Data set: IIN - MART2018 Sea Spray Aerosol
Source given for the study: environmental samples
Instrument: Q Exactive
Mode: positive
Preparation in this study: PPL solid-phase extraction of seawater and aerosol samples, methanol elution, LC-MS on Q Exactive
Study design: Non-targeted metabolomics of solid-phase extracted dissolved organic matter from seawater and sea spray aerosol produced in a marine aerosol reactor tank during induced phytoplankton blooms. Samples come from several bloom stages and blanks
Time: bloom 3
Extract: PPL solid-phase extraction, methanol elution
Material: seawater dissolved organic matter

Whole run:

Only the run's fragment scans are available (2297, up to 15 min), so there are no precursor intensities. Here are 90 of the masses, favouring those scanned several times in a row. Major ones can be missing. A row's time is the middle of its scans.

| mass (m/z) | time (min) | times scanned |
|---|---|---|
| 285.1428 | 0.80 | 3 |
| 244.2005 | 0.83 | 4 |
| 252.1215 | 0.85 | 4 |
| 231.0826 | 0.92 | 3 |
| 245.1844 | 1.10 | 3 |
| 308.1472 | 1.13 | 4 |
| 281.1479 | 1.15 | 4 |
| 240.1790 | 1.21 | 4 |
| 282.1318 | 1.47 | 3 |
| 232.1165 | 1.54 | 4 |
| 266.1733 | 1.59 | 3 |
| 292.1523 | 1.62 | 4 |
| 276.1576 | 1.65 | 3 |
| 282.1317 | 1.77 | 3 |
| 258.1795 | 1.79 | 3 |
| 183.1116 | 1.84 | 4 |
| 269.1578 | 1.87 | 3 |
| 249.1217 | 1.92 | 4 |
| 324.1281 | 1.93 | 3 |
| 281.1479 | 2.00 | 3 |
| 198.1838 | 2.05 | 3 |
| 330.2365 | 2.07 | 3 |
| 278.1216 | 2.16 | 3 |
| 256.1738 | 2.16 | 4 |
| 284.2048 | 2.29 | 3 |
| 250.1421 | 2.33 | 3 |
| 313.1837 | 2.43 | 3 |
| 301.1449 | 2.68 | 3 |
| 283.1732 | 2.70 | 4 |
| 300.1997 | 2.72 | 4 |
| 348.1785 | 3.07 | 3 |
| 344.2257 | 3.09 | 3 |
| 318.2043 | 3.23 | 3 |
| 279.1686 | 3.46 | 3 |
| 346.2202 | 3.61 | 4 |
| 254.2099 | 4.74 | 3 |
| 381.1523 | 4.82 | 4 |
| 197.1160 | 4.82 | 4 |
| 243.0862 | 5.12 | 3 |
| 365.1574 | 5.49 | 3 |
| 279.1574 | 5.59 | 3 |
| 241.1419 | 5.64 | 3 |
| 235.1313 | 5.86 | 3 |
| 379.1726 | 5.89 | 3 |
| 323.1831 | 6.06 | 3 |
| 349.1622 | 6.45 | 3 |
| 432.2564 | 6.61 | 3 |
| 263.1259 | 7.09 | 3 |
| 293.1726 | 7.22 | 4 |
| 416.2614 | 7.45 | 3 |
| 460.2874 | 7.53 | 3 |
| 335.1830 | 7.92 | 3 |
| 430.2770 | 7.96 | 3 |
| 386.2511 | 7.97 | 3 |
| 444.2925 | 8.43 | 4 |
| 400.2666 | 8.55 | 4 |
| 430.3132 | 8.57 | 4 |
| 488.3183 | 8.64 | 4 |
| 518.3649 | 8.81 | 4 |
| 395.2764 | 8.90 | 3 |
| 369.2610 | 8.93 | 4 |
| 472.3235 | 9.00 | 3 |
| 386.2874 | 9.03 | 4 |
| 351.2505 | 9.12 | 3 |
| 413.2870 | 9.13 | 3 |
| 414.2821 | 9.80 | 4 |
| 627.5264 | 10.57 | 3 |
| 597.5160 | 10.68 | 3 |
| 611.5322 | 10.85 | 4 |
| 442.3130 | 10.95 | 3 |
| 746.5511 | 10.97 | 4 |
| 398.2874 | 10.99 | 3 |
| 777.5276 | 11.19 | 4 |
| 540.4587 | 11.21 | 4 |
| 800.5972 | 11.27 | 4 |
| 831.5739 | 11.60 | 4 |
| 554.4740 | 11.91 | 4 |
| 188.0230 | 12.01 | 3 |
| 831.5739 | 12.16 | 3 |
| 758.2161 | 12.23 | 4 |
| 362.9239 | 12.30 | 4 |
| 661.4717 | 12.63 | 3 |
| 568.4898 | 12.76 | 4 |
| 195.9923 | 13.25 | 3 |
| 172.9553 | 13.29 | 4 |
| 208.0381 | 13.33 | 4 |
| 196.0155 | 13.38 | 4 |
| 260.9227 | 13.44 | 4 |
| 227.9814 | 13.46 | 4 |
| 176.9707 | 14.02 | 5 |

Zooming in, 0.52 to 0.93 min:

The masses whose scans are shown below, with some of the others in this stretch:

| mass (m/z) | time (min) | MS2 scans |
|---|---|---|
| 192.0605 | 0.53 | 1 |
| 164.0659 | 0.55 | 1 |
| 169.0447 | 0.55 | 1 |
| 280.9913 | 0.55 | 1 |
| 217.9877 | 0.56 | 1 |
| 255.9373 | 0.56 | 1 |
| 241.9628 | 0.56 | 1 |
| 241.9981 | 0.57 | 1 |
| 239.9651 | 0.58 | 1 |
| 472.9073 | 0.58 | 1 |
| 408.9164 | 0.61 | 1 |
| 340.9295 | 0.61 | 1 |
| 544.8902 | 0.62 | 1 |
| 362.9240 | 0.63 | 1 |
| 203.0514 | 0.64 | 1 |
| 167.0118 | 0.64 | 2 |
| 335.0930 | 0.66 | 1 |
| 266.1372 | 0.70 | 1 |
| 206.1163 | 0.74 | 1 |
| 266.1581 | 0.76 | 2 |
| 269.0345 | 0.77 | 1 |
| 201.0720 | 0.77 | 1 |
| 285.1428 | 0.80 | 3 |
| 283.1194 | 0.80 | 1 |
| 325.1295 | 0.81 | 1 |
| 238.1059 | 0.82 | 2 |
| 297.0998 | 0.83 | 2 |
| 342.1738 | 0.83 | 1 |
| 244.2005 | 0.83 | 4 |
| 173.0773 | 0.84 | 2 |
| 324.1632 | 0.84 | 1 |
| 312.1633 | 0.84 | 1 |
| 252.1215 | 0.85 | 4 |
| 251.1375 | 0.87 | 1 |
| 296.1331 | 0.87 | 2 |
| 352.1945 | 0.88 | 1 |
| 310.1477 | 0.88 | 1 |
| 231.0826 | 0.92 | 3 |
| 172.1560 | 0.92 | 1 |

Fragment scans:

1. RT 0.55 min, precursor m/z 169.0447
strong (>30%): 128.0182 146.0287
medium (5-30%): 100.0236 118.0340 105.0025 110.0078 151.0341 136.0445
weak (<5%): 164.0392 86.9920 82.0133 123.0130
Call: Reads as magnesium adduct ion (MgC5H9N2O3+). Confidence 0.93.

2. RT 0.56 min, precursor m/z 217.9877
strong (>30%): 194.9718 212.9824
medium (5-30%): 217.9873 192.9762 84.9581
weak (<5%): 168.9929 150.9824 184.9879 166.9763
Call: Reads as inorganic or metal-containing ion. Confidence 0.80.

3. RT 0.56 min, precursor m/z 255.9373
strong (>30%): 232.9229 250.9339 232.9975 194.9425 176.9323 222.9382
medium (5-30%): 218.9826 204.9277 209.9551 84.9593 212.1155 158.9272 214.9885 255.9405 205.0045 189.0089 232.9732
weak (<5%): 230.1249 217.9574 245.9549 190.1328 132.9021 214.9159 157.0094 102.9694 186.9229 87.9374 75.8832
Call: Reads as inorganic or metal-containing ion. Confidence 0.80.

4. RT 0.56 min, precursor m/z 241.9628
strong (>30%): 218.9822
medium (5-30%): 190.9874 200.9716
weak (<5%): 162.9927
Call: Reads as inorganic or metal-containing ion. Confidence 0.80.

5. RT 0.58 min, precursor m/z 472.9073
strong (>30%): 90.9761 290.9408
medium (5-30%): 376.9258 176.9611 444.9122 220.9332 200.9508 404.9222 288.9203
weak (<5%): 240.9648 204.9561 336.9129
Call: Reads as inorganic or metal-containing ion. Confidence 0.80.

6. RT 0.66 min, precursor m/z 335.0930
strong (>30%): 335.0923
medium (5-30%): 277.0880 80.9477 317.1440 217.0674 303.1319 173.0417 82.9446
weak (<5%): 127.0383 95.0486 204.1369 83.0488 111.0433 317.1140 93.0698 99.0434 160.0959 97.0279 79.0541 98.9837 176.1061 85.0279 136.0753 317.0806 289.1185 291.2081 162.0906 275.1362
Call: Losses from the precursor: C6H10O5 to 173.0417. Low-mass fragments fit 127.0383 C6H7O3+, 111.0433 C6H7O2+, 95.0486 C6H7O+, 93.0698 C7H9+, 83.0488 C5H7O+.

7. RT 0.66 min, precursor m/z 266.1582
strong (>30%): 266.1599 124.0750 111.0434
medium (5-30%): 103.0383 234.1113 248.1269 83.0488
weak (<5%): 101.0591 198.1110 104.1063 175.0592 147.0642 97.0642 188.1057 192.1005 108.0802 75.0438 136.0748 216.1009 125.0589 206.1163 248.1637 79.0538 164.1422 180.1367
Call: Ranked ion formulas (unconfirmed): C11H24NO6+, score 0.51. Low-mass fragments fit 124.0750 C7H10NO+, 104.1063 C5H14NO+, 103.0383 C4H7O3+, 101.0591 C5H9O2+, 83.0488 C5H7O+.

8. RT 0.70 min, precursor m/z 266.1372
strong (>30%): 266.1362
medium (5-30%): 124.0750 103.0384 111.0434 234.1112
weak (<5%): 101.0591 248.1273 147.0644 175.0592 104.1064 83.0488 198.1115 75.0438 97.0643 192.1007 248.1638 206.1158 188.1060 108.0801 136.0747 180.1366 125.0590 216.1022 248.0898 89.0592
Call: Best ion formula, uncertain: C14H20NO4+. Confidence 0.85.

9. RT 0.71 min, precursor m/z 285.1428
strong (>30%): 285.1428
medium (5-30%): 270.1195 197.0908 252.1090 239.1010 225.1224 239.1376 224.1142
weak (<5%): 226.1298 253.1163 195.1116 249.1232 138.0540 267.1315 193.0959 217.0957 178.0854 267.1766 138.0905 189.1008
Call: Likely Palythene, CC=CNC1=C(OC)C(=NCC(=O)O)CC(O)(CO)C1 (C13H20N2O5, [M+H]+). Confidence 0.76. Likely class: Carboxylic acids and derivatives.
Chance of each structure for C13H20N2O5 [M+H]+: Palythene, CC=CNC1=C(OC)C(=NCC(=O)O)CC(O)(CO)C1: 0.76 | other: 0.24

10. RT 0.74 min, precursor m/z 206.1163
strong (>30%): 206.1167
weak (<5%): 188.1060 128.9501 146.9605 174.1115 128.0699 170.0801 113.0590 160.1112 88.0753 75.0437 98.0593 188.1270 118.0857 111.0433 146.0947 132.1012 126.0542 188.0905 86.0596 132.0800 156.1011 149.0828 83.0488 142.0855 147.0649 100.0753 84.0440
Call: Best ion formula, uncertain: C12H16NO2+. May be an in-source fragment. Confidence 0.75.

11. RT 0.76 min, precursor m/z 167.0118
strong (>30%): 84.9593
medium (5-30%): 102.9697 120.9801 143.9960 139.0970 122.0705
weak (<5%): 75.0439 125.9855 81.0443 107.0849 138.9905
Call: Reads as inorganic or metal-containing ion. Confidence 0.80.

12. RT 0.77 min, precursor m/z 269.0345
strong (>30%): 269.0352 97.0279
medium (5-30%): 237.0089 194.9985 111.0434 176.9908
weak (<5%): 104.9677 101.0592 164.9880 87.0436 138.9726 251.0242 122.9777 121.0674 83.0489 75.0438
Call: Ranked ion formulas (unconfirmed): C16H10ClO2+, score 0.66; C15H10O3P+, score 0.25. Losses from the precursor: CH4O to 237.0089.

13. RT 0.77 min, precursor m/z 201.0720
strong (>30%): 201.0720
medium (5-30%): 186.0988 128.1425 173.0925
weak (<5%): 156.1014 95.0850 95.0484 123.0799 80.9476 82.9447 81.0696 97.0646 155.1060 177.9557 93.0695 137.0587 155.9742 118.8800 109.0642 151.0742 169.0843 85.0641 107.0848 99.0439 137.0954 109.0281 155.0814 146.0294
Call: Best ion formula, uncertain: C7H14NaO5+. The call may need more than this one scan.

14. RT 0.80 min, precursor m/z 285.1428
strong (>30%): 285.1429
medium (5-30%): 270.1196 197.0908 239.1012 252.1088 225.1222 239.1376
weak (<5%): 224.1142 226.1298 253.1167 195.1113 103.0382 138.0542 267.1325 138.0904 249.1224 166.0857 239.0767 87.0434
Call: Likely Palythene, CC=CNC1=C(OC)C(=NCC(=O)O)CC(O)(CO)C1 (C13H20N2O5, [M+H]+). Confidence 0.76. Likely class: Carboxylic acids and derivatives.
Chance of each structure for C13H20N2O5 [M+H]+: Palythene, CC=CNC1=C(OC)C(=NCC(=O)O)CC(O)(CO)C1: 0.76 | other: 0.24

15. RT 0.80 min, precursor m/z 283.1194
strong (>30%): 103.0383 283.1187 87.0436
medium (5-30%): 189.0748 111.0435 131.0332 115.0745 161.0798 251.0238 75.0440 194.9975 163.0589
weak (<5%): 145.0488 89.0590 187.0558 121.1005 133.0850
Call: Ranked ion formulas (unconfirmed): C11H23O6S+, score 0.67. Top candidate: [M+H]+ of C11H22O6S. Low-mass fragments fit 161.0798 C7H13O4+, 115.0745 C6H11O2+, 111.0435 C6H7O2+, 103.0383 C4H7O3+, 87.0436 C4H7O2+.

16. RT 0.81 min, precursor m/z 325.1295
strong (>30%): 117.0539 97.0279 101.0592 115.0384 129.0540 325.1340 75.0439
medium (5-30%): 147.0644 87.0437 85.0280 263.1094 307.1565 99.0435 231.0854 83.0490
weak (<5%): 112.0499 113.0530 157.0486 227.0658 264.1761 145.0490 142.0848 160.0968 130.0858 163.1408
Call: Ranked ion formulas (unconfirmed): C13H25O7S+, score 0.84. Top candidate: [M+H]+ of C13H24O7S. Low-mass fragments fit 129.0540 C6H9O3+, 117.0539 C5H9O3+, 115.0384 C5H7O3+, 101.0592 C5H9O2+, 97.0279 C5H5O2+.

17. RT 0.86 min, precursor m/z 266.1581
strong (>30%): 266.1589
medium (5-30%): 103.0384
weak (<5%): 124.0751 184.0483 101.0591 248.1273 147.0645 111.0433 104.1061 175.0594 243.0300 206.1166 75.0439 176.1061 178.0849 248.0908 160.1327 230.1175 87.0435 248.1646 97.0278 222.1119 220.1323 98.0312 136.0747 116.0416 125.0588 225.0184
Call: Best ion formula, uncertain: C11H24NO6+. This scan alone may not settle the call. Confidence 0.81.

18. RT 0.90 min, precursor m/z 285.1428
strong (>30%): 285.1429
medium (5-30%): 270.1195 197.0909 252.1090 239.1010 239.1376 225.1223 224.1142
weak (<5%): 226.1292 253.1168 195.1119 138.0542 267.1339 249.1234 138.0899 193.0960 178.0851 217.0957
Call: Likely Palythene, CC=CNC1=C(OC)C(=NCC(=O)O)CC(O)(CO)C1 (C13H20N2O5, [M+H]+). Confidence 0.76. Likely class: Carboxylic acids and derivatives.
Chance of each structure for C13H20N2O5 [M+H]+: Palythene, CC=CNC1=C(OC)C(=NCC(=O)O)CC(O)(CO)C1: 0.76 | other: 0.24

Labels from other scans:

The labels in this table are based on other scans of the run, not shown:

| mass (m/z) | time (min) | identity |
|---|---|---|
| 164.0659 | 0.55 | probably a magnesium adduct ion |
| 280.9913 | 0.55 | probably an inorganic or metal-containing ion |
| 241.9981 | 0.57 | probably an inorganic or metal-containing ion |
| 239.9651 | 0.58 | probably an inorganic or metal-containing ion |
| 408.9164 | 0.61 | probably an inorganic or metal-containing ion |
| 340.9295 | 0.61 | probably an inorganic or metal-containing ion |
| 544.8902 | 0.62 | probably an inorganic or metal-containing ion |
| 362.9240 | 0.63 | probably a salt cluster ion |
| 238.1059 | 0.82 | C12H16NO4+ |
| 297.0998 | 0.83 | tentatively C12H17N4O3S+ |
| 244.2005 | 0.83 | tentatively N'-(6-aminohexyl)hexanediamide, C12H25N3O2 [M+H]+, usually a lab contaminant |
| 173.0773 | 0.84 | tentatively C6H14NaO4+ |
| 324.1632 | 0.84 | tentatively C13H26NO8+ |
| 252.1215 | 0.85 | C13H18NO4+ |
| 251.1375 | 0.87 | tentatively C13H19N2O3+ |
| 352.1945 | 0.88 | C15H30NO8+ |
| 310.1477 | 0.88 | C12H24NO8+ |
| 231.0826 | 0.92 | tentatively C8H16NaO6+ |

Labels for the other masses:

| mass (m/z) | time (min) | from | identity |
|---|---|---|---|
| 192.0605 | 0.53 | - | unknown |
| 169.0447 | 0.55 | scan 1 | probably a magnesium adduct ion |
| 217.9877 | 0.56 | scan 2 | probably an inorganic or metal-containing ion |
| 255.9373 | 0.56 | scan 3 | probably an inorganic or metal-containing ion |
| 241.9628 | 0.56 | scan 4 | probably an inorganic or metal-containing ion |
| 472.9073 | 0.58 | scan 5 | probably an inorganic or metal-containing ion |
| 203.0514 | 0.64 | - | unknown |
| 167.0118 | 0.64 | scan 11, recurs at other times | probably an inorganic or metal-containing ion (perhaps background, or a peak's tail) |
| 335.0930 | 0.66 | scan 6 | unknown |
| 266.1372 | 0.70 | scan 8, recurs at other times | tentatively C14H20NO4+ (perhaps background, or a peak's tail) |
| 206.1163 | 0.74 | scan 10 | tentatively C12H16NO2+ |
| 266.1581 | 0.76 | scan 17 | tentatively C11H24NO6+ |
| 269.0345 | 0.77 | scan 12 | unknown |
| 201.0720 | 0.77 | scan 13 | tentatively C7H14NaO5+ |
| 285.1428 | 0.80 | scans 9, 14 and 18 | likely Palythene, C13H20N2O5 [M+H]+ |
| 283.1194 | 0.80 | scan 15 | unknown |
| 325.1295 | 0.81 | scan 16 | unknown |
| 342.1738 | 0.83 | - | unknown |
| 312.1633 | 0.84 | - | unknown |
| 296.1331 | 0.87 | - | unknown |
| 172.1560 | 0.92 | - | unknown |